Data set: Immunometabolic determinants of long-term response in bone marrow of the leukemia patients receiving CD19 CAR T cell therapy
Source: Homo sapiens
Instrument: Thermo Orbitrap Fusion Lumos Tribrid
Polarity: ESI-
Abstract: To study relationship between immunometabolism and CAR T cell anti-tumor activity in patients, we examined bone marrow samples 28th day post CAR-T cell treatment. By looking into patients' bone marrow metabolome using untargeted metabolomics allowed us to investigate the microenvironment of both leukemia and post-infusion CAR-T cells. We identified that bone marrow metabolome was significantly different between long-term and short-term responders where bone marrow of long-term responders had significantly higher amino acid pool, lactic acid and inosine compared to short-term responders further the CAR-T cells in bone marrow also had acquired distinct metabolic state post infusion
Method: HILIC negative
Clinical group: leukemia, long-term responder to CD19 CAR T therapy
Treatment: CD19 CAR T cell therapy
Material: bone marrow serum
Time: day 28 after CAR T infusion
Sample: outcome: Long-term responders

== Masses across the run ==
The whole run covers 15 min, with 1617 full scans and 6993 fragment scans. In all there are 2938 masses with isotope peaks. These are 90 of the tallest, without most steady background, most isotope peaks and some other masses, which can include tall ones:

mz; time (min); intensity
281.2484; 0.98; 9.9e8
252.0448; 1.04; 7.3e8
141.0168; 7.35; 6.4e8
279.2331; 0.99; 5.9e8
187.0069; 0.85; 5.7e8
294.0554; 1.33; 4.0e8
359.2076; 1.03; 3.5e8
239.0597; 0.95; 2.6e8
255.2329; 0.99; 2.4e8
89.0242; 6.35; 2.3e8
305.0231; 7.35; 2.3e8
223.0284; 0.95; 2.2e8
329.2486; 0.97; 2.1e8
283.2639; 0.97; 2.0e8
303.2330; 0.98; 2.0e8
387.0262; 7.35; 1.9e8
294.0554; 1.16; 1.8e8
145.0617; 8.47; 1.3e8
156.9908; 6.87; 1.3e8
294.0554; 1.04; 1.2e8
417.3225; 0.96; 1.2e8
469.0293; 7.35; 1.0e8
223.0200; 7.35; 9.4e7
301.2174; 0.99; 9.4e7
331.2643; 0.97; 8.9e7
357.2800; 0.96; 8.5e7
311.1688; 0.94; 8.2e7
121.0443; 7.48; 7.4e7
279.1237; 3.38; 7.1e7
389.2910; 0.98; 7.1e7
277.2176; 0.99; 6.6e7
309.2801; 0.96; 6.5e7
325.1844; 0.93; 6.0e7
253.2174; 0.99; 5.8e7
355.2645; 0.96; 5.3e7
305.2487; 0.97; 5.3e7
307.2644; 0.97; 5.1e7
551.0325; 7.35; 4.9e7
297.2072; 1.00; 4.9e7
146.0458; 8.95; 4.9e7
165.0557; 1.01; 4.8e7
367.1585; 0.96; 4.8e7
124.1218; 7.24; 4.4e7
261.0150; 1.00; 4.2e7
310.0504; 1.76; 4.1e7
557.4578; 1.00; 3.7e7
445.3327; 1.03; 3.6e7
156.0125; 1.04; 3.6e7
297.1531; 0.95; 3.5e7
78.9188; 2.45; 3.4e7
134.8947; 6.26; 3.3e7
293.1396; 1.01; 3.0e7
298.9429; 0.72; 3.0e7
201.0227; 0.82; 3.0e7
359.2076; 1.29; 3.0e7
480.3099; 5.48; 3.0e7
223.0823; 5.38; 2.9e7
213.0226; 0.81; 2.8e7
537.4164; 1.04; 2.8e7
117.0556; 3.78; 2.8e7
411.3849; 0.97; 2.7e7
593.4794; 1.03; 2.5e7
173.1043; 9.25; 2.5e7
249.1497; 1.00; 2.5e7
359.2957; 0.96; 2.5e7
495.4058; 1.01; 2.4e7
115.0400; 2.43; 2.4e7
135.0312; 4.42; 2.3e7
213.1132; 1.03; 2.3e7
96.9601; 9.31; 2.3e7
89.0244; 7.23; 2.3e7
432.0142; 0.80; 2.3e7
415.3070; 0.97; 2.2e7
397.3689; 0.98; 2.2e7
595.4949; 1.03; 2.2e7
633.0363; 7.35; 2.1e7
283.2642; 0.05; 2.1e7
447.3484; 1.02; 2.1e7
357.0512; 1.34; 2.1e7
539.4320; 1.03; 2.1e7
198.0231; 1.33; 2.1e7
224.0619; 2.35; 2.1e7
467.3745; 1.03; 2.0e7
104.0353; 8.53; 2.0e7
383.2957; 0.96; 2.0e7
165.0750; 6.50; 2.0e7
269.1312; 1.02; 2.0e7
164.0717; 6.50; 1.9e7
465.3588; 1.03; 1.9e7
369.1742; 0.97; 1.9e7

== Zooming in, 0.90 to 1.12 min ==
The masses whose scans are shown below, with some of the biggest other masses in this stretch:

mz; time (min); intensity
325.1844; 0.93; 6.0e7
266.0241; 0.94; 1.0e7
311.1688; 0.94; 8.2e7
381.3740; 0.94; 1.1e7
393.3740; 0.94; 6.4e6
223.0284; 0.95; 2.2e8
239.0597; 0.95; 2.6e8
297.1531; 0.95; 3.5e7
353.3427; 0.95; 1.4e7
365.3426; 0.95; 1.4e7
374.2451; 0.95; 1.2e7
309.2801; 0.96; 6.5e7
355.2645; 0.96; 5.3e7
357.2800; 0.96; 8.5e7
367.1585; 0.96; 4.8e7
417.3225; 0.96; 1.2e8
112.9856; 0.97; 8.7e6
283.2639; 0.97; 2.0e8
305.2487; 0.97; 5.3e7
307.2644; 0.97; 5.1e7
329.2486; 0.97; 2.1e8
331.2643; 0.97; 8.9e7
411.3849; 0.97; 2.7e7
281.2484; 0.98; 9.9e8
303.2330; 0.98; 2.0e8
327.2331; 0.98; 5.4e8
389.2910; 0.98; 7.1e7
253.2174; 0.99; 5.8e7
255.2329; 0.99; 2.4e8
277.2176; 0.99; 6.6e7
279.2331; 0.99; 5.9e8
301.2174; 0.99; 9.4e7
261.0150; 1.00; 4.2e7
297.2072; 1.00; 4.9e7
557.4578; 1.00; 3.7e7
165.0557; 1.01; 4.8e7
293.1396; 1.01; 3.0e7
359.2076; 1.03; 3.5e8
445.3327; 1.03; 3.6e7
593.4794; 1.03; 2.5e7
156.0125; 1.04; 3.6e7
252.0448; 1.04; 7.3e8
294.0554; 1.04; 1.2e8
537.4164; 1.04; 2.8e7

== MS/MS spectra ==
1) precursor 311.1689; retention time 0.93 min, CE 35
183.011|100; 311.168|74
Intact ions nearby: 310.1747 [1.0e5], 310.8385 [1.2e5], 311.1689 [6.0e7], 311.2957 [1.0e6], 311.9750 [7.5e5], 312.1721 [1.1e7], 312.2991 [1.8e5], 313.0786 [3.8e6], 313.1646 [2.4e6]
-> The ion is C17H27O3S-. Class: Benzene and substituted derivatives.
Fragment ions:
  311.168: C17H27O3S- precursor
  183.011: C8H7O3S-

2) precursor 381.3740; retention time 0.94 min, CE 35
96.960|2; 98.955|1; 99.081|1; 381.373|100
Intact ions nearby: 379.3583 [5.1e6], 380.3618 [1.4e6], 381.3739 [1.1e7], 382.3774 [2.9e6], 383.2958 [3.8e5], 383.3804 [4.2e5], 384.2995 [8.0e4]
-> Best ion formula, uncertain: C25H49O2-.

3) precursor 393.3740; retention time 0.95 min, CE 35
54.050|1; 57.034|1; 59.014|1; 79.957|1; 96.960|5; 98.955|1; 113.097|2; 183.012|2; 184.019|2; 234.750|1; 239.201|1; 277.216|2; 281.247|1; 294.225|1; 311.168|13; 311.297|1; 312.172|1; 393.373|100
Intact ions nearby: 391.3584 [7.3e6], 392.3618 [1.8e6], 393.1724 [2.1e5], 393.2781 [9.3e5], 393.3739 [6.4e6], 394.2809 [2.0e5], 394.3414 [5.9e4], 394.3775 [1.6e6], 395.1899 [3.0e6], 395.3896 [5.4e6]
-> The ion is C26H49O2-. This ion alone may not settle the call.

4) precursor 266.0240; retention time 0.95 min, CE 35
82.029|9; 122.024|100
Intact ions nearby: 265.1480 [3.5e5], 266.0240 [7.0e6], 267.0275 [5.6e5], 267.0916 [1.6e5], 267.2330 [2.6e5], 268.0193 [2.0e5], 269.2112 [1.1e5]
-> Likely nitrososulfamethoxazole, Cc1cc(NS(=O)(=O)c2ccc(N=O)cc2)no1 (C10H9N3O4S, [M-H]-). Class: Benzene and substituted derivatives.
Possible structures for C10H9N3O4S [M-H]- (probability):
  78% nitrososulfamethoxazole, Cc1cc(NS(=O)(=O)c2ccc(N=O)cc2)no1
  22% other
Fragment ions:
  122.024: C6H4NO2-
  82.029: C4H4NO- (piece *c1cc(C)on1)

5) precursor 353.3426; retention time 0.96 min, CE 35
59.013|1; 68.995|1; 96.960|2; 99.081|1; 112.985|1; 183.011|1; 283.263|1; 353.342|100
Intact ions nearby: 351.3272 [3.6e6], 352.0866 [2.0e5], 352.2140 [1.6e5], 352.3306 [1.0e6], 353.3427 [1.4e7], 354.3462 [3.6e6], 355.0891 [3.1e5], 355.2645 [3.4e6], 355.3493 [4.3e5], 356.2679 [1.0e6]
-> Best ion formula, uncertain: C23H45O2-.

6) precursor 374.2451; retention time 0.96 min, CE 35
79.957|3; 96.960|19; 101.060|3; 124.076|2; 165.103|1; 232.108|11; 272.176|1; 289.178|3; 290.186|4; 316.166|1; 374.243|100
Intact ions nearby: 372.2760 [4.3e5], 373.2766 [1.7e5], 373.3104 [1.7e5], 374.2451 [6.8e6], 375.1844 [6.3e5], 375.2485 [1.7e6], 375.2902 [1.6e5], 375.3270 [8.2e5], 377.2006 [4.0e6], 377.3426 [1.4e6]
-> Best ion formula, uncertain: C21H32N3O3-.

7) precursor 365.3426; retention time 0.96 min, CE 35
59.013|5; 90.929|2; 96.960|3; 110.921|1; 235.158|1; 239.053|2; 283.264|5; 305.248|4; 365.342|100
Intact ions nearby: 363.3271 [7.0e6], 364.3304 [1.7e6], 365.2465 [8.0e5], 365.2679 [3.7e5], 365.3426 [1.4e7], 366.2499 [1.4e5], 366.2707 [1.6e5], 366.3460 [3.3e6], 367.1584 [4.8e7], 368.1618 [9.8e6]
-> The ion is C24H45O2-.

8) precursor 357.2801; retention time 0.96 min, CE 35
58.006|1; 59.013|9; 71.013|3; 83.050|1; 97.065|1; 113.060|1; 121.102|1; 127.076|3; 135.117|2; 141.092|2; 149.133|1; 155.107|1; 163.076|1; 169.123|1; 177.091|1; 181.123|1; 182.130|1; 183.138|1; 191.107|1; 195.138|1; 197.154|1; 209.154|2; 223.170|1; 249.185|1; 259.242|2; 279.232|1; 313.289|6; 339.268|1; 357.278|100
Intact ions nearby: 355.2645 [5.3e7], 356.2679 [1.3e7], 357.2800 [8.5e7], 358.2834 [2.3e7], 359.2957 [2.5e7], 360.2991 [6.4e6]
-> Ion C24H37O2-, likely [M-H]- of C24H38O2; structure open. Class: Fatty Acyls.
Fragment ions:
  357.278: C24H37O2- precursor
  339.268: C24H35O- loss of H2O
  313.289: C23H37- loss of CO2
  279.232: C18H31O2- loss of C6H6
  259.242: C19H31- loss of C5H6O2
  249.185: C16H25O2-
  223.170: C14H23O2-
  209.154: C13H21O2-
  197.154: C12H21O2-
  195.138: C12H19O2-
  191.107: C12H15O2-
  183.138: C11H19O2-
  181.123: C11H17O2-
  177.091: C11H13O2-
  169.123: C10H17O2-
  163.076: C10H11O2-
  155.107: C9H15O2-
  149.133: C11H17-
  141.092: C8H13O2-
  135.117: C10H15-
  127.076: C7H11O2-
  121.102: C9H13-
  113.060: C6H9O2-
  97.065: C6H9O-
  83.050: C5H7O-
  71.013: C3H3O2-
  59.013: C2H3O2-

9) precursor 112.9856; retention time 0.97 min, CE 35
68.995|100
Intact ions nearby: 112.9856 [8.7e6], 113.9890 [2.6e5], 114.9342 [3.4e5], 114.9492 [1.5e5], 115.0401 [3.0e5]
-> [M-H]- of C2HF3O2; best candidate, uncertain: Trifluoroacetic acid, O=C(O)C(F)(F)F. Class: Carboxylic acids and derivatives.
Possible structures for C2HF3O2 [M-H]- (probability):
  65% Trifluoroacetic acid, O=C(O)C(F)(F)F
  7% 2,2-difluoro-2-hydroxyacetyl fluoride, O=C(F)C(O)(F)F
  4% 3,3,4-trifluorodioxetane, FC1OOC1(F)F
  24% other
Fragment ions:
  68.995: CF3- loss of CO2

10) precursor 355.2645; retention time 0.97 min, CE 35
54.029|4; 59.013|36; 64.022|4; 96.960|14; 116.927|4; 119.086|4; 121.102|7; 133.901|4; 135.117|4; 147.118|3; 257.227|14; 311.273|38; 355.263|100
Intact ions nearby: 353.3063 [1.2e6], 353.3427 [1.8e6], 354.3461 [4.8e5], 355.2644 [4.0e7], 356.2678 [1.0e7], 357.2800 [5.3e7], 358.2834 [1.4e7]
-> A weak lead: FA 24:6, C24H36O2, [M-H]-.
Fragment ions:
  355.263: C24H35O2- precursor
  311.273: C23H35- loss of CO2
  257.227: C19H29- loss of C5H6O2
  147.118: C11H15-
  135.117: C10H15-
  121.102: C9H13-
  119.086: C9H11-
  59.013: C2H3O2-

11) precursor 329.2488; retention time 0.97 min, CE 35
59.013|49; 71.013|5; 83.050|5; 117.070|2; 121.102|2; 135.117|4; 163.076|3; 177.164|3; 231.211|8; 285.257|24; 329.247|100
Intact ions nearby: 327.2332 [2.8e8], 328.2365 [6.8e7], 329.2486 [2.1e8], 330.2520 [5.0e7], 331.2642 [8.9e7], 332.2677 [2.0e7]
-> Tentative: FA 22:5 (C22H34O2, [M-H]-). Compound class: fatty acid.
Fragment ions:
  329.247: C22H33O2- precursor
  285.257: C21H33- loss of CO2
  231.211: C17H27- loss of C5H6O2
  177.164: C13H21-
  135.117: C10H15-
  83.050: C5H7O-
  59.013: C2H3O2-

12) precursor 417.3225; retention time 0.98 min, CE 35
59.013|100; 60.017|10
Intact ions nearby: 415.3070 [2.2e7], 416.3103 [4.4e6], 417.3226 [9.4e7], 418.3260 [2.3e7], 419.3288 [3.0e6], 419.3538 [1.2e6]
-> The ion is C23H45O6-.
Fragment ions:
  59.013: C2H3O2-

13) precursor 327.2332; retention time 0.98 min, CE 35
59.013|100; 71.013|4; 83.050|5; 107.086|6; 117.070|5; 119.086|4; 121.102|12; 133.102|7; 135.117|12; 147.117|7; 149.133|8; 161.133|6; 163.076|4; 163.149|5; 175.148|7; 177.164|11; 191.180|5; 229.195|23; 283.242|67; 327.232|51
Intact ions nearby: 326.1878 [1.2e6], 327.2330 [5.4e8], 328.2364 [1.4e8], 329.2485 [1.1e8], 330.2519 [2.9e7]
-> Lipid FA 22:6 (C22H32O2, [M-H]-), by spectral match. (fatty acid).
Fragment ions:
  327.232: C22H31O2- precursor
  283.242: C21H31- loss of CO2
  229.195: C17H25- loss of C5H6O2
  175.148: C13H19-
  163.149: C12H19-
  163.076: C10H11O2-
  161.133: C12H17-
  149.133: C11H17-
  147.117: C11H15-
  135.117: C10H15-
  133.102: C10H13-
  121.102: C9H13-
  107.086: C8H11-
  83.050: C5H7O-
  71.013: C3H3O2-
  59.013: C2H3O2-

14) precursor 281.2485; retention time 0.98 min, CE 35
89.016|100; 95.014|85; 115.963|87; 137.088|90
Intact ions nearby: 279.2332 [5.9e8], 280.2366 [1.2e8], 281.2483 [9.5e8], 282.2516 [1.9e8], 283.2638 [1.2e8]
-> Best ion formula, uncertain: C18H33O2-. Some main peaks are unassigned, so the spectrum may be mixed.

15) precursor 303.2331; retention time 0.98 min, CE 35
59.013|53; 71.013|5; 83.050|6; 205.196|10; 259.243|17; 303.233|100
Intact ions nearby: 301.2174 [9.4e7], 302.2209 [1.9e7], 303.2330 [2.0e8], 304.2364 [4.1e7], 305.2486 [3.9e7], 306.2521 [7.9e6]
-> Ion C20H31O2-, likely [M-H]- of C20H32O2; structure open. Class: Fatty Acyls.
Fragment ions:
  303.233: C20H31O2- precursor
  259.243: C19H31- loss of CO2
  205.196: C15H25- loss of C5H6O2
  83.050: C5H7O-
  71.013: C3H3O2-
  59.013: C2H3O2-

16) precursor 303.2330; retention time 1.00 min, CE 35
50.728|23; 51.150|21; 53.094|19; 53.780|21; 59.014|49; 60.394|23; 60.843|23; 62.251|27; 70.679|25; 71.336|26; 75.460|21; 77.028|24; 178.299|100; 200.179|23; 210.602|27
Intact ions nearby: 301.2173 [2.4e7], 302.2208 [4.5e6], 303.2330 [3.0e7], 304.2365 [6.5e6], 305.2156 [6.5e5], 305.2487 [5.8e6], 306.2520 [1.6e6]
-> Ion C20H31O2-, likely [M-H]- of C20H32O2; structure open. Some main peaks are unassigned, so the spectrum may be mixed.

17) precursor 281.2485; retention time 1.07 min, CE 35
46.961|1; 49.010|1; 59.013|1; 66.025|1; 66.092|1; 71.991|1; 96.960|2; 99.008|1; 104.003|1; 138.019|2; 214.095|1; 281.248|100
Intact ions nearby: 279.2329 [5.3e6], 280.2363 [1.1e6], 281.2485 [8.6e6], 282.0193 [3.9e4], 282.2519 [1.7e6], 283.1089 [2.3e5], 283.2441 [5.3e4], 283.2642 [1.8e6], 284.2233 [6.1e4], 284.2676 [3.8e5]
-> Best ion formula, uncertain: C18H33O2-. Possibly formed in the source.

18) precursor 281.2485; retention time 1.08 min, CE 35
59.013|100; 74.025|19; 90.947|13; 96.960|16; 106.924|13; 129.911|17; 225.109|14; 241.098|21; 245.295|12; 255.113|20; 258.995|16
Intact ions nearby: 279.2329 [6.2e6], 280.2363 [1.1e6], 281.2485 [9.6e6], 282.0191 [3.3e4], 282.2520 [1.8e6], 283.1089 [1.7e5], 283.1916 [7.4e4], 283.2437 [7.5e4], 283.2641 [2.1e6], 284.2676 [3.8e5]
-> Best ion formula, uncertain: C18H33O2-. Some main peaks are unassigned, so the spectrum may be mixed.

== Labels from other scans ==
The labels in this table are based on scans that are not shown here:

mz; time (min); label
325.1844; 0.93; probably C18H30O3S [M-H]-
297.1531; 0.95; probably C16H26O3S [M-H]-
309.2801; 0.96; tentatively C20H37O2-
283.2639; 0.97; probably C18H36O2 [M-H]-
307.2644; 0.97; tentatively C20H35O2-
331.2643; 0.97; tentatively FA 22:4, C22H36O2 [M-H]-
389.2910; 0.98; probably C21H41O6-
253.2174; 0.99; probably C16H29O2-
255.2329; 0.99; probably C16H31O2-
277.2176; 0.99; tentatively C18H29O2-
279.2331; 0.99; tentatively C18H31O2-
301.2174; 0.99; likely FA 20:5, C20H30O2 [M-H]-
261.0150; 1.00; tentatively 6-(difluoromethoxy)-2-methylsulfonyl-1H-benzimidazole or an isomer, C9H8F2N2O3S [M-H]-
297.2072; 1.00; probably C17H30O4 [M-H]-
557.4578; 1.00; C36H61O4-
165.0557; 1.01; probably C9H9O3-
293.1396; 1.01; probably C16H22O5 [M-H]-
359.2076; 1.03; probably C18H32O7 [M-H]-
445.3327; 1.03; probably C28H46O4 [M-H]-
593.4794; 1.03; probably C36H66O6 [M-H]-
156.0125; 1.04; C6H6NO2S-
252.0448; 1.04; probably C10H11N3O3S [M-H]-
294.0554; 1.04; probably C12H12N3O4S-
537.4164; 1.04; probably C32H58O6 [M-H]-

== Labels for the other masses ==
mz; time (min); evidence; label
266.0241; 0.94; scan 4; likely nitrososulfamethoxazole, C10H9N3O4S [M-H]-
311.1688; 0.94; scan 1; C17H27O3S-
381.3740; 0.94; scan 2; tentatively C25H49O2-
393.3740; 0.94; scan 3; probably C26H49O2-
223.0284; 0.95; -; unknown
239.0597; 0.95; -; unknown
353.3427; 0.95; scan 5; tentatively C23H45O2-
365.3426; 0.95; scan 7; probably C24H45O2-
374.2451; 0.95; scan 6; tentatively C21H32N3O3-
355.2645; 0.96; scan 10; tentatively FA 24:6, C24H36O2 [M-H]-
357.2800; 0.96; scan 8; probably C24H38O2 [M-H]-
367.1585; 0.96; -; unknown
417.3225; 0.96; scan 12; C23H45O6-
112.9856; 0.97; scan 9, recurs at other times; tentatively Trifluoroacetic acid, C2HF3O2 [M-H]-, usually a lab contaminant (perhaps background, or a peak's tail)
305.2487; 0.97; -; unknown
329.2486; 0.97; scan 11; tentatively FA 22:5 or an isomer, C22H34O2 [M-H]-
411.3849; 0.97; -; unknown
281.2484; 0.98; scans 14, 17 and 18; tentatively C18H33O2- (the spectrum may be mixed)
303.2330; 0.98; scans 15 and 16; probably C20H32O2 [M-H]-
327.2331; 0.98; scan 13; putatively FA 22:6, C22H32O2 [M-H]-